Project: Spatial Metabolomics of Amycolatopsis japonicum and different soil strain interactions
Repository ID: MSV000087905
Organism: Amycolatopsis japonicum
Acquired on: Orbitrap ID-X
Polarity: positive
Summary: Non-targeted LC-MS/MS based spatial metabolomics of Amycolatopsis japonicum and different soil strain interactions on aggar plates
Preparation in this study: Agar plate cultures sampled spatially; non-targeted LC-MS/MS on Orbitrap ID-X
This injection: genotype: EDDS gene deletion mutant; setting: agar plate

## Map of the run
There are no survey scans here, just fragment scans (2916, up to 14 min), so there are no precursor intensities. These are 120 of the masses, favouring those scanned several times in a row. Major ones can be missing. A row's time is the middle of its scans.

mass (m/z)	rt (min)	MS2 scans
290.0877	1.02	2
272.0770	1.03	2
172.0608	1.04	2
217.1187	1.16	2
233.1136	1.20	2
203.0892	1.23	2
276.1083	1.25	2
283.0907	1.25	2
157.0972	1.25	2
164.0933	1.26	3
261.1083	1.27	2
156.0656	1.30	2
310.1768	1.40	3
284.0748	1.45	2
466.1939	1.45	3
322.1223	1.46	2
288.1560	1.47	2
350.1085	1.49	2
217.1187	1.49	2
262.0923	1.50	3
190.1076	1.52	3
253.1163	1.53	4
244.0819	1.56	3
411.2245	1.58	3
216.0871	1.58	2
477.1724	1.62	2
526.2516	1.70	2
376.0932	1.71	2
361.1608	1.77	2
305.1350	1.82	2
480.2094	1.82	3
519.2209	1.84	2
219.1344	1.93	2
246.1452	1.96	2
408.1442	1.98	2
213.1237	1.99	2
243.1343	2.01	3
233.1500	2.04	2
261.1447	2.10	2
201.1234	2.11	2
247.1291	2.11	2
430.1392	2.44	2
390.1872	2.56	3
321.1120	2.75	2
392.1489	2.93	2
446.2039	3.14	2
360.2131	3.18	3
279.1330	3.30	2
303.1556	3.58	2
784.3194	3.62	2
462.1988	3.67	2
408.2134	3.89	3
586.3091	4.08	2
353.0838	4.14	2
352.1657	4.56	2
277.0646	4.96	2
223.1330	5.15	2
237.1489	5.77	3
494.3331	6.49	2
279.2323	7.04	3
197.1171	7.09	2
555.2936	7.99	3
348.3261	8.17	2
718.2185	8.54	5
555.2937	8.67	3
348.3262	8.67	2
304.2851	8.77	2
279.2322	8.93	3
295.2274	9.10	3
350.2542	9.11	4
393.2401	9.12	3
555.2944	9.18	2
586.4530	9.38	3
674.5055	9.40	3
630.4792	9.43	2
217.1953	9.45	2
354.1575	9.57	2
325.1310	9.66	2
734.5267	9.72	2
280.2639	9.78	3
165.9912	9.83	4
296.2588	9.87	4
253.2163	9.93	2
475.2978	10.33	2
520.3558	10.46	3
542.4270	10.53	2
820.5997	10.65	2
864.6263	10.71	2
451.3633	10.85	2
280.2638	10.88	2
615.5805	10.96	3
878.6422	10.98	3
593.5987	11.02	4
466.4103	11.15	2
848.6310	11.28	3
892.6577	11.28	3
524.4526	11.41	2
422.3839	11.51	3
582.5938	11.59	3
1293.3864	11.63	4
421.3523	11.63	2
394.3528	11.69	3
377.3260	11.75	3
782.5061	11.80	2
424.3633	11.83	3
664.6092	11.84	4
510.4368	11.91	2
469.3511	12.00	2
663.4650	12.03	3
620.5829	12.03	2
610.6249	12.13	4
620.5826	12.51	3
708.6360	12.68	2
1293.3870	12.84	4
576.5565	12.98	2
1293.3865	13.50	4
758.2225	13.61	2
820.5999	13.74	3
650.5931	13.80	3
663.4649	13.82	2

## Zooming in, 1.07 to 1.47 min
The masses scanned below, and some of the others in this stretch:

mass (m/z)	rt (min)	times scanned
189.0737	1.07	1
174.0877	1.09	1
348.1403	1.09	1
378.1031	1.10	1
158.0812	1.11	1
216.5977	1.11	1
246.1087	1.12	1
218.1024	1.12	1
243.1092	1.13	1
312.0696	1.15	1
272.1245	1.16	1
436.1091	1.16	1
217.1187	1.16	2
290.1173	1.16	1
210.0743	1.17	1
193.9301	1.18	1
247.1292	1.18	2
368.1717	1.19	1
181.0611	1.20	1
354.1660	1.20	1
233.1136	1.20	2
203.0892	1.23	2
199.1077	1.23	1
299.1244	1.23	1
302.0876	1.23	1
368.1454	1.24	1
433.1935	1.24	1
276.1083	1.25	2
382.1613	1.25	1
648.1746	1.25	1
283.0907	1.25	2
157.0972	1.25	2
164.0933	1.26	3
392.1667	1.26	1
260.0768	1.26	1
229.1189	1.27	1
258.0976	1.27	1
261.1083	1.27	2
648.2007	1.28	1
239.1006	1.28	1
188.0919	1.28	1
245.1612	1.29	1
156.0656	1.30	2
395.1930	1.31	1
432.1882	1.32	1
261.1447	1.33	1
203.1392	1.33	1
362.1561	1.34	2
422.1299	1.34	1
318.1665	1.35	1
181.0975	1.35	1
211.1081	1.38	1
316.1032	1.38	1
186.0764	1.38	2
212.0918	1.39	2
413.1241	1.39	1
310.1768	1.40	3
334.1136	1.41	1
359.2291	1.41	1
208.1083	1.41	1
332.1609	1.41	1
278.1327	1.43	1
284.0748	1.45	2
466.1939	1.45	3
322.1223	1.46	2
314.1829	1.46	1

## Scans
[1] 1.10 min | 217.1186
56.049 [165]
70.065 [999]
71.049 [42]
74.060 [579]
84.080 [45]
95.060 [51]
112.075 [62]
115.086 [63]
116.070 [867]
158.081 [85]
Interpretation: Likely formula C9H16N2O4 ([M+H]+, ion C9H17N2O4+).
Peaks:
  56.049 C3H6N+
  70.065 C4H8N+
  71.049 C4H7O+
  74.060 C3H8NO+
  84.080 C5H10N+
  95.060 C5H7N2+
  112.075 C6H10NO+
  115.086 C5H11N2O+
  116.070 C5H10NO2+
  158.081 C7H12NO3+ loss of C2H5NO
Candidates for C9H16N2O4 [M+H]+, with the chance of each:
  2,5-Bis(acetylamino)pentanoic acid, CC(=O)NCCCC(NC(C)=O)C(=O)O: 26%
  5-amino-2-(diacetylamino)pentanoic acid, CC(=O)N(C(C)=O)C(CCCN)C(=O)O: 4%
  not listed: 70%

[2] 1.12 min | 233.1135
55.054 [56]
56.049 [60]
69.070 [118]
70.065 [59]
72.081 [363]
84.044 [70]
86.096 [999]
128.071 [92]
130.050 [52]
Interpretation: Likely formula C9H16N2O5 ([M+H]+, ion C9H17N2O5+).
Peaks:
  55.054 C4H7+
  56.049 C3H6N+
  69.070 C5H9+
  70.065 C4H8N+
  72.081 C4H10N+
  84.044 C4H6NO+
  86.096 C5H12N+
  128.071 C6H10NO2+
  130.050 C5H8NO3+

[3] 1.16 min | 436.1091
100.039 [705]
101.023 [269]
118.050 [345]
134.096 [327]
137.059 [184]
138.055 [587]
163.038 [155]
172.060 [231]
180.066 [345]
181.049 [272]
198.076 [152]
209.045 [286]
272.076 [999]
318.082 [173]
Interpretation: Level 4: C16H22NO13+.
Peaks:
  101.023 C4H5O3+
  137.059 C8H9O2+
  163.038 C9H7O3+
  172.060 C7H10NO4+
  180.066 C9H10NO3+
  181.049 C9H9O4+
  198.076 C9H12NO4+
  209.045 C10H9O5+
  272.076 C11H14NO7+
  318.082 C12H16NO9+

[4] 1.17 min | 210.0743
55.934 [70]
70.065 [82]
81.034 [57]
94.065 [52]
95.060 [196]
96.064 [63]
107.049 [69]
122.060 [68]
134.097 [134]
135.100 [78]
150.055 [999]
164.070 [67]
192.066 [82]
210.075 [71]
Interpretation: Ion formula C8H13NNaO4+; adduct and structure open. This ion alone may not settle the call.
Peaks:
  70.065 C4H8N+
  81.034 C5H5O+
  94.065 C6H8N+
  107.049 C7H7O+
  122.060 C7H8NO+
  150.055 C8H8NO2+
  210.075 C8H13NNaO4+ precursor

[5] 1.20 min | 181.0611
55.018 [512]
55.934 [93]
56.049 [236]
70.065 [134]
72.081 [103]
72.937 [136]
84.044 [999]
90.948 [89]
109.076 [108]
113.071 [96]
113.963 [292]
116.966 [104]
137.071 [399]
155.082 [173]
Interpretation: Likely formula C8H8N2O3 ([M+H]+, ion C8H9N2O3+).
Peaks:
  55.018 C3H3O+
  56.049 C3H6N+
  84.044 C4H6NO+ loss of C4H3NO2
  109.076 C6H9N2+ loss of C2O3
  137.071 C7H9N2O+ loss of CO2

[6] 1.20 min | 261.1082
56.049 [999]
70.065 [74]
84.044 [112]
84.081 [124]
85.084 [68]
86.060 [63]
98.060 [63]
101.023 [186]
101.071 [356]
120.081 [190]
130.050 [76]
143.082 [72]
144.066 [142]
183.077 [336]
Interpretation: Likely formula C10H16N2O6 ([M+H]+, ion C10H17N2O6+).
Peaks:
  56.049 C3H6N+
  70.065 C4H8N+
  84.044 C4H6NO+
  84.081 C5H10N+
  86.060 C4H8NO+
  98.060 C5H8NO+
  101.023 C4H5O3+
  101.071 C4H9N2O+
  120.081 C8H10N+
  130.050 C5H8NO3+
  143.082 C6H11N2O2+
  144.066 C6H10NO3+
  183.077 C8H11N2O3+ loss of C2H6O3

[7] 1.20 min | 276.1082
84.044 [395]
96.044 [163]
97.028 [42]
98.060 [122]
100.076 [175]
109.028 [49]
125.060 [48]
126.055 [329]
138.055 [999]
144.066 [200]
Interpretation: Ion formula C11H18NO7+; adduct and structure open.
Peaks:
  84.044 C4H6NO+
  96.044 C5H6NO+
  97.028 C5H5O2+
  98.060 C5H8NO+
  100.076 C5H10NO+
  109.028 C6H5O2+
  125.060 C7H9O2+
  126.055 C6H8NO2+
  138.055 C7H8NO2+
  144.066 C6H10NO3+

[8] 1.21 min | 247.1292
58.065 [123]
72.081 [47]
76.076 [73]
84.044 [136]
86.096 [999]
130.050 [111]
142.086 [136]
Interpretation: Likely formula C10H18N2O5 ([M+H]+, ion C10H19N2O5+).
Peaks:
  58.065 C3H8N+
  72.081 C4H10N+
  76.076 C3H10NO+
  84.044 C4H6NO+
  86.096 C5H12N+
  130.050 C5H8NO3+
  142.086 C7H12NO2+
Candidates for C10H18N2O5 [M+H]+, with the chance of each:
  Ile-Asp, CCC(C)C(N)C(=O)NC(CC(=O)O)C(=O)O: 46%
  Leu-Asp, CC(C)CC(N)C(=O)NC(CC(=O)O)C(=O)O: 6%
  not listed: 48%

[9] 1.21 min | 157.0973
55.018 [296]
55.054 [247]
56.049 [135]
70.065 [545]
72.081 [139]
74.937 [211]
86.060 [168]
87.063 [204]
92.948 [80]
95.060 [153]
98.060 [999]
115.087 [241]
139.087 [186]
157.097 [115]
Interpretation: Ion formula C7H13N2O2+; adduct and structure open.
Peaks:
  55.018 C3H3O+
  55.054 C4H7+
  56.049 C3H6N+
  70.065 C4H8N+ loss of C3H5NO2
  72.081 C4H10N+ loss of C3H3NO2
  86.060 C4H8NO+ loss of C3H5NO
  95.060 C5H7N2+ loss of C2H6O2
  98.060 C5H8NO+ loss of C2H5NO
  115.087 C5H11N2O+ loss of C2H2O
  139.087 C7H11N2O+ loss of H2O
  157.097 C7H13N2O2+ precursor

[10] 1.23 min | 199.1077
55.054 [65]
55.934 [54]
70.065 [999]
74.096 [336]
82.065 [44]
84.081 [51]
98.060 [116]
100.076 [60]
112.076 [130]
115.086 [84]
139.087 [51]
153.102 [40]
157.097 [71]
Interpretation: Ion formula C9H15N2O3+; adduct and structure open.
Peaks:
  55.054 C4H7+
  70.065 C4H8N+
  74.096 C4H12N+
  82.065 C5H8N+
  84.081 C5H10N+
  98.060 C5H8NO+
  100.076 C5H10NO+ loss of C4H5NO2
  112.076 C6H10NO+ loss of C3H5NO2
  115.086 C5H11N2O+ loss of C4H4O2
  139.087 C7H11N2O+ loss of C2H4O2
  153.102 C8H13N2O+ loss of CH2O2
  157.097 C7H13N2O2+ loss of C2H2O

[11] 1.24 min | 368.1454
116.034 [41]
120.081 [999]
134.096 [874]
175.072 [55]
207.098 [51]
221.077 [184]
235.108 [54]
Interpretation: Likely formula C16H21N3O7 ([M+H]+, ion C16H22N3O7+).
Peaks:
  116.034 C4H6NO3+
  120.081 C8H10N+
  134.096 C9H12N+
  175.072 C6H11N2O4+
  207.098 C7H15N2O5+
  221.077 C7H13N2O6+
  235.108 C12H15N2O3+
Candidates for C16H21N3O7 [M+H]+, with the chance of each:
  Phe-Ser-Asp, NC(Cc1ccccc1)C(=O)NC(CO)C(=O)NC(CC(=O)O)C(=O)O: 6%
  NC(Cc1ccccc1)C(=O)NC(CNC(CC(=O)O)C(=O)O)C(=O)O (in silico): 5%
  not listed: 89%

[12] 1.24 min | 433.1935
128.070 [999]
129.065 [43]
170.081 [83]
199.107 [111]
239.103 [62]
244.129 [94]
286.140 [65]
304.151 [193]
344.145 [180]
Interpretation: Ion formula C17H29N4O9+; adduct and structure open. This ion alone may not settle the call.
Peaks:
  128.070 C6H10NO2+
  129.065 C5H9N2O2+
  170.081 C8H12NO3+
  199.107 C9H15N2O3+
  239.103 C11H15N2O4+
  244.129 C10H18N3O4+
  286.140 C12H20N3O5+
  304.151 C12H22N3O6+
  344.145 C14H22N3O7+ loss of C3H7NO2

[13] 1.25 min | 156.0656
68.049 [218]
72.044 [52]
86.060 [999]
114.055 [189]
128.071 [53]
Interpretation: Level 3: related to the [M+H-H2O]+ ion of 5-aminolevulinic acid, NCC(=O)CCC(=O)O, with +C2H2O (+42.0106 Da). Ion formula C7H10NO3+. Suggests an acetyl group added. Treat the relationship as a lead only.
Peaks:
  68.049 C4H6N+ loss of C3H4O3
  72.044 C3H6NO+ loss of C4H4O2
  86.060 C4H8NO+ loss of C3H2O2
  114.055 C5H8NO2+ loss of C2H2O
  128.071 C6H10NO2+ loss of CO

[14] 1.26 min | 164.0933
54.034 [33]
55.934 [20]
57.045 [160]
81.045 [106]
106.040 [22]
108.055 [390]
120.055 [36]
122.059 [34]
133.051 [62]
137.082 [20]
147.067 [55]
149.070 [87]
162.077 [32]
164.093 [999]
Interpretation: Likely formula C7H9N5 ([M+H]+, ion C7H10N5+).
Peaks:
  54.034 C3H4N+
  57.045 C2H5N2+
  81.045 C4H5N2+ loss of C3H5N3
  106.040 C5H4N3+ loss of C2H6N2
  108.055 C5H6N3+ loss of C2H4N2
  120.055 C6H6N3+ loss of CH4N2
  133.051 C6H5N4+ loss of CH5N
  137.082 C6H9N4+ loss of HCN
  147.067 C7H7N4+ loss of NH3
  149.070 C6H7N5+•
  164.093 C7H10N5+ precursor

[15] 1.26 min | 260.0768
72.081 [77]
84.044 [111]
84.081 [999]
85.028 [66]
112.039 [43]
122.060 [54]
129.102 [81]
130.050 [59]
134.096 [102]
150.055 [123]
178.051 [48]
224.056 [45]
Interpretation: Ion formula probably C10H14NO7+.
Peaks:
  72.081 C4H10N+
  84.044 C4H6NO+
  84.081 C5H10N+
  85.028 C4H5O2+
  112.039 C5H6NO2+
  122.060 C7H8NO+
  130.050 C5H8NO3+
  150.055 C8H8NO2+
  178.051 C9H8NO3+
  224.056 C10H10NO5+ loss of 2 H2O
Candidates for C10H13NO7 [M+H]+, with the chance of each:
  O=C(O)CCC(C(=O)O)n1c(O)cc(CO)c1O (in silico): 6%
  2-(4-carboxy-2-oxopyrrolidin-1-yl)pentanedioic acid, O=C(O)CCC(C(=O)O)N1CC(C(=O)O)CC1=O: 4%
  O=C(O)CCC(C(=O)O)N1C(=O)CCC1C(=O)O (in silico): 3%
  not listed: 87%

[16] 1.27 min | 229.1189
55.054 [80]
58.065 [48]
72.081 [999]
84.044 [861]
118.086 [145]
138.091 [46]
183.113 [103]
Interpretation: Ion formula C10H17N2O4+; adduct and structure open. Likely class: Carboxylic acids and derivatives.
Peaks:
  55.054 C4H7+
  58.065 C3H8N+
  72.081 C4H10N+
  84.044 C4H6NO+
  118.086 C5H12NO2+
  138.091 C8H12NO+ loss of C2H5NO3
  183.113 C9H15N2O2+ loss of CH2O2
Candidates for C10H16N2O4 [M+H]+, with the chance of each:
  Pyroglutamylvaline, CC(C)C(NC(=O)C1CCC(=O)N1)C(=O)O: 29%
  3-(3,6-dioxo-5-propan-2-ylpiperazin-2-yl)propanoic acid, CC(C)C1NC(=O)C(CCC(=O)O)NC1=O: 7%
  not listed: 64%

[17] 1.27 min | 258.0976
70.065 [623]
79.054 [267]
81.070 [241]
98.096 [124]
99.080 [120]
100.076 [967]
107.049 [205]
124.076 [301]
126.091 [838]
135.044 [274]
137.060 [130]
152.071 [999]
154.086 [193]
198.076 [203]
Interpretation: Ion formula C11H16NO6+; adduct and structure open.
Peaks:
  70.065 C4H8N+
  79.054 C6H7+
  81.070 C6H9+
  98.096 C6H12N+
  99.080 C6H11O+
  100.076 C5H10NO+
  107.049 C7H7O+
  124.076 C7H10NO+
  126.091 C7H12NO+
  135.044 C8H7O2+
  137.060 C8H9O2+
  152.071 C8H10NO2+
  154.086 C8H12NO2+
  198.076 C9H12NO4+ loss of C2H4O2

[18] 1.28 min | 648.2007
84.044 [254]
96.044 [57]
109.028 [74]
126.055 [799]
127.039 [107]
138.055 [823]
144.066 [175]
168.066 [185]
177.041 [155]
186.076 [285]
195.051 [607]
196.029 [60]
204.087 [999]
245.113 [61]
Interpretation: Low-mass fragments fit 168.066 C8H10NO3+, 144.066 C6H10NO3+, 138.055 C7H8NO2+, 127.039 C6H7O3+, 126.055 C6H8NO2+, 109.028 C6H5O2+, 96.044 C5H6NO+, 84.044 C4H6NO+.

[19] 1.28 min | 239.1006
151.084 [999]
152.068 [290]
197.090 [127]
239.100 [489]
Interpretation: [M+Na]+ of C9H16N2O4: 2,5-Bis(acetylamino)pentanoic acid, CC(=O)NCCCC(NC(C)=O)C(=O)O. Likely class: Carboxylic acids and derivatives.
Peaks:
  151.084 C6H12N2NaO+ loss of C3H4O3
  152.068 C6H11NNaO2+ loss of C3H5NO2
  197.090 C7H14N2NaO3+ loss of C2H2O
  239.100 C9H16N2NaO4+ precursor
Candidates for C9H16N2O4 [M+Na]+, with the chance of each:
  2,5-Bis(acetylamino)pentanoic acid, CC(=O)NCCCC(NC(C)=O)C(=O)O: 93%
  not listed: 7%

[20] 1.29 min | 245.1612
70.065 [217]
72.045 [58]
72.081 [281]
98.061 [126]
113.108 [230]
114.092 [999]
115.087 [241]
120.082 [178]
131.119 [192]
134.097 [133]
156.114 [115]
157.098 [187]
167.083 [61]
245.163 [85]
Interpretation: Ion formula C10H21N4O3+; adduct and structure open. This ion alone may not settle the call.
Peaks:
  70.065 C4H8N+
  72.045 C3H6NO+
  72.081 C4H10N+
  98.061 C5H8NO+
  113.108 C6H13N2+
  114.092 C6H12NO+
  115.087 C5H11N2O+
  120.082 C8H10N+
  245.163 C10H21N4O3+ precursor

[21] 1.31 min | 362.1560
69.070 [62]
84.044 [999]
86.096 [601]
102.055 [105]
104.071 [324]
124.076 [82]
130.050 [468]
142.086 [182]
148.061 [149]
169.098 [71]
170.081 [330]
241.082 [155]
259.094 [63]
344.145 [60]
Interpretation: Likely formula C14H23N3O8 ([M+H]+, ion C14H24N3O8+).
Peaks:
  69.070 C5H9+
  84.044 C4H6NO+
  86.096 C5H12N+
  102.055 C4H8NO2+
  104.071 C4H10NO2+
  124.076 C7H10NO+
  130.050 C5H8NO3+
  142.086 C7H12NO2+
  148.061 C5H10NO4+
  170.081 C8H12NO3+
  241.082 C10H13N2O5+
  344.145 C14H22N3O7+ loss of H2O

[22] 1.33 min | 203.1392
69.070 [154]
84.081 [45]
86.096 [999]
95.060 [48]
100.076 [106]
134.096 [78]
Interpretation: Ion formula C9H19N2O3+; adduct and structure open. Likely class: Carboxylic acids and derivatives.
Peaks:
  69.070 C5H9+
  84.081 C5H10N+
  86.096 C5H12N+
  95.060 C5H7N2+
  100.076 C5H10NO+

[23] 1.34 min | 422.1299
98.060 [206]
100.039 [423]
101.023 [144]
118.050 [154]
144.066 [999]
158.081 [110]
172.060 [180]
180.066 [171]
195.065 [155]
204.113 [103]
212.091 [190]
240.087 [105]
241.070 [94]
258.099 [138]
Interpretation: Ion formula C16H24NO12+; adduct and structure open.
Peaks:
  98.060 C5H8NO+
  100.039 C4H6NO2+
  101.023 C4H5O3+
  118.050 C4H8NO3+
  144.066 C6H10NO3+
  158.081 C7H12NO3+
  172.060 C7H10NO4+
  180.066 C9H10NO3+
  195.065 C10H11O4+
  212.091 C10H14NO4+
  240.087 C11H14NO5+
  241.070 C11H13O6+

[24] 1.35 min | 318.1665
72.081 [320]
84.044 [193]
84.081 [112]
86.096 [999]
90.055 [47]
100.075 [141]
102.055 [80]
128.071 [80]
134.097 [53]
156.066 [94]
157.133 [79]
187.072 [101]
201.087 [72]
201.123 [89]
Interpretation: Likely formula C13H23N3O6 ([M+H]+, ion C13H24N3O6+).
Peaks:
  72.081 C4H10N+
  84.044 C4H6NO+
  84.081 C5H10N+
  86.096 C5H12N+
  90.055 C3H8NO2+
  100.075 C5H10NO+
  102.055 C4H8NO2+
  128.071 C6H10NO2+
  134.097 C9H12N+
  156.066 C7H10NO3+
  157.133 C8H17N2O+
  187.072 C7H11N2O4+
  201.087 C8H13N2O4+
  201.123 C9H17N2O3+

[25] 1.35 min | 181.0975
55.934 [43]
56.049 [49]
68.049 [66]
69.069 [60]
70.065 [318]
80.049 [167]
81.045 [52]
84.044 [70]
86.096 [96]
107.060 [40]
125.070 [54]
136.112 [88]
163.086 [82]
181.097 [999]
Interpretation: Ion formula C9H13N2O2+; adduct and structure open.
Peaks:
  56.049 C3H6N+
  68.049 C4H6N+
  69.069 C5H9+
  70.065 C4H8N+
  80.049 C5H6N+
  81.045 C4H5N2+
  84.044 C4H6NO+ loss of C5H7NO
  107.060 C6H7N2+ loss of C3H6O2
  125.070 C6H9N2O+ loss of C3H4O
  163.086 C9H11N2O+ loss of H2O
  181.097 C9H13N2O2+ precursor

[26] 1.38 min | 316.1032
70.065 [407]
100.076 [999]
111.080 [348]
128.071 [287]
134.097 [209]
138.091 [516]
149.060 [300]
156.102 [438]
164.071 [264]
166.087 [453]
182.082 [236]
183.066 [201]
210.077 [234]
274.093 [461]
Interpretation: Ion formula C13H18NO8+; adduct and structure open.
Peaks:
  70.065 C4H8N+
  100.076 C5H10NO+
  111.080 C7H11O+
  128.071 C6H10NO2+
  134.097 C9H12N+
  138.091 C8H12NO+
  149.060 C9H9O2+
  156.102 C8H14NO2+
  164.071 C9H10NO2+
  166.087 C9H12NO2+
  182.082 C9H12NO3+
  183.066 C9H11O4+
  210.077 C10H12NO4+

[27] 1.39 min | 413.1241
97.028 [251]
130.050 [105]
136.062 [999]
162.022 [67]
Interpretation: Likely formula C15H20N6O6S ([M+H]+, ion C15H21N6O6S+). Likely class: 5'-deoxyribonucleosides.
Peaks:
  97.028 C5H5O2+
  130.050 C5H8NO3+
  136.062 C5H6N5+
  162.022 C5H8NO3S+
Candidates for C15H20N6O6S [M+H]+, with the chance of each:
  CC(=O)NC(CSCC1OC(n2cnc3c(N)ncnc32)C(O)C1O)C(=O)O (in silico): 22%
  not listed: 78%

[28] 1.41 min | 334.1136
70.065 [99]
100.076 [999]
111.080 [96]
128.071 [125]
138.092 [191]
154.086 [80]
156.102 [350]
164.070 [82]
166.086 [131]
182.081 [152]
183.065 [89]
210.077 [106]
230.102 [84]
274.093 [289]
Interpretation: Ion formula C13H20NO9+; adduct and structure open.
Peaks:
  70.065 C4H8N+
  100.076 C5H10NO+
  111.080 C7H11O+
  128.071 C6H10NO2+
  138.092 C8H12NO+
  154.086 C8H12NO2+
  156.102 C8H14NO2+
  164.070 C9H10NO2+
  166.086 C9H12NO2+
  182.081 C9H12NO3+
  183.065 C9H11O4+
  210.077 C10H12NO4+
  230.102 C10H16NO5+

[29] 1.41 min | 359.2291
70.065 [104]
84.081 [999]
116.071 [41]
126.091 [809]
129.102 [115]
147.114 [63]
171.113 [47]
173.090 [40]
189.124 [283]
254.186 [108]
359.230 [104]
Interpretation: Likely formula C16H30N4O5 ([M+H]+, ion C16H31N4O5+).
Peaks:
  70.065 C4H8N+
  84.081 C5H10N+
  116.071 C5H10NO2+
  126.091 C7H12NO+
  129.102 C6H13N2O+
  171.113 C8H15N2O2+
  189.124 C8H17N2O3+
  254.186 C13H24N3O2+
  359.230 C16H31N4O5+ precursor

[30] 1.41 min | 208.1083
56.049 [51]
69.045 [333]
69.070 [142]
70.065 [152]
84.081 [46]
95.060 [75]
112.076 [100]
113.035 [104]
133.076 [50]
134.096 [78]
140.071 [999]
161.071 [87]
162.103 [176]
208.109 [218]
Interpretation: Likely formula C10H13N3O2 ([M+H]+, ion C10H14N3O2+).
Peaks:
  56.049 C3H6N+
  69.045 C3H5N2+
  69.070 C5H9+
  70.065 C4H8N+
  84.081 C5H10N+
  95.060 C5H7N2+
  112.076 C6H10NO+ loss of C4H4N2O
  113.035 C4H5N2O2+ loss of C6H9N
  133.076 C8H9N2+ loss of C2H5NO2
  134.096 C9H12N+ loss of CH2N2O2
  140.071 C7H10NO2+ loss of C3H4N2
  161.071 C9H9N2O+ loss of CH5NO
  162.103 C9H12N3+ loss of CH2O2
  208.109 C10H14N3O2+ precursor
Candidates for C10H13N3O2 [M+H]+, with the chance of each:
  O=C(CC1CCCNC1=O)c1ncc[nH]1 (in silico): 19%
  not listed: 81%

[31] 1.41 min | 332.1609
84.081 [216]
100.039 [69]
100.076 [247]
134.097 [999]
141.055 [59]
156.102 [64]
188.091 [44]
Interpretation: Ion formula probably C17H22N3O4+.
Peaks:
  84.081 C5H10N+
  100.039 C4H6NO2+
  100.076 C5H10NO+
  134.097 C9H12N+
  141.055 C7H9O3+
  156.102 C8H14NO2+
  188.091 C8H14NO4+

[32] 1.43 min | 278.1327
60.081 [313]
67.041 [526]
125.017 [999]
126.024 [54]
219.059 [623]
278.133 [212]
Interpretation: Formula only (level 4): ion C14H20N3OS+; adduct uncertain.
Peaks:
  60.081 C3H10N+
  125.017 C5H5N2S+
  219.059 C11H11N2OS+ loss of C3H9N
  278.133 C14H20N3OS+ precursor

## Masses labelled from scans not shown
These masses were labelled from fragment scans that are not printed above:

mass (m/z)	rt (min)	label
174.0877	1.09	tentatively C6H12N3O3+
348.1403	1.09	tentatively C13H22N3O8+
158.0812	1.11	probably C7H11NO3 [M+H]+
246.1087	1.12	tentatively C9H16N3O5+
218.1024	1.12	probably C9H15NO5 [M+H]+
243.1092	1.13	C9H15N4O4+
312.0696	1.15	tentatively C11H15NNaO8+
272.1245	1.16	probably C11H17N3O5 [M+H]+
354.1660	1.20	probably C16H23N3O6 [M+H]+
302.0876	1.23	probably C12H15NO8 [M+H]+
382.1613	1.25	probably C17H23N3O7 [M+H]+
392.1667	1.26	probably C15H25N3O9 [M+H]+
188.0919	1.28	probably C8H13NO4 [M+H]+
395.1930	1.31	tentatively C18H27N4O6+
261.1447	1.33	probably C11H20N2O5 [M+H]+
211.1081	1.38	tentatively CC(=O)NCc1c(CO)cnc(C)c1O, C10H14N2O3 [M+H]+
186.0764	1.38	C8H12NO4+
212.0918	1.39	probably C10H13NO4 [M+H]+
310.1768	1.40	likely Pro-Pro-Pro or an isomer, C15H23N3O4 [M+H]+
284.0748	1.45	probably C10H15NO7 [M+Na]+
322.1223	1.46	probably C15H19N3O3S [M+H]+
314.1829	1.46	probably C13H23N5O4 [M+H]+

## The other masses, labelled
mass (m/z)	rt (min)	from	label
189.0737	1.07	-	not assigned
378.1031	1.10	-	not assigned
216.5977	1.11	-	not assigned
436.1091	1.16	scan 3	C16H22NO13+
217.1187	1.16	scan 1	probably C9H16N2O4 [M+H]+
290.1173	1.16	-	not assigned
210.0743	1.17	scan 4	probably C8H13NNaO4+
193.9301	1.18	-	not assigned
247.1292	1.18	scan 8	probably C10H18N2O5 [M+H]+
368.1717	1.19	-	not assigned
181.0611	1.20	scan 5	probably C8H8N2O3 [M+H]+
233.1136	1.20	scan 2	probably C9H16N2O5 [M+H]+
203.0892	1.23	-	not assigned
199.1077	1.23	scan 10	C9H15N2O3+
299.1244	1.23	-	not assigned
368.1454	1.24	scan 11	probably C16H21N3O7 [M+H]+
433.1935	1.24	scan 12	probably C17H29N4O9+
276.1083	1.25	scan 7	C11H18NO7+
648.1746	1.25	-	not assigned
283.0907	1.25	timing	probably [M+Na]+ of the molecule that gives 261.1083 (C10H16N2O6)
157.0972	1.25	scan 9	C7H13N2O2+
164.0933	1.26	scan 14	probably C7H9N5 [M+H]+
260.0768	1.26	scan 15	tentatively C10H14NO7+
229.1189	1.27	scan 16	C10H17N2O4+
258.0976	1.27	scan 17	C11H16NO6+
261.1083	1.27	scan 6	probably C10H16N2O6 [M+H]+
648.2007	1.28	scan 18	not assigned
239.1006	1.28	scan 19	2,5-Bis(acetylamino)pentanoic acid, C9H16N2O4 [M+Na]+
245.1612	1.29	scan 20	probably C10H21N4O3+
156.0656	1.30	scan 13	C7H10NO3+
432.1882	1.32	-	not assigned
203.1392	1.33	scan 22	C9H19N2O3+
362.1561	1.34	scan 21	probably C14H23N3O8 [M+H]+
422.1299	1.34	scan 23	C16H24NO12+
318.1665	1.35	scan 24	probably C13H23N3O6 [M+H]+
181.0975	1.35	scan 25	C9H13N2O2+
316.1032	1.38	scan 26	C13H18NO8+
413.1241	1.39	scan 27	probably C15H20N6O6S [M+H]+
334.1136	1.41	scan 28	C13H20NO9+
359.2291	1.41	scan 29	probably C16H30N4O5 [M+H]+
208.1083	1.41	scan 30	probably C10H13N3O2 [M+H]+
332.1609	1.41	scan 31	tentatively C17H22N3O4+
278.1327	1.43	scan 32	C14H20N3OS+
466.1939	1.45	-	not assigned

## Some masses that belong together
- At 1.27 min, 2 masses probably come from one molecule, C10H16N2O6: 261.1083 [M+H]+ and 283.0907 [M+Na]+.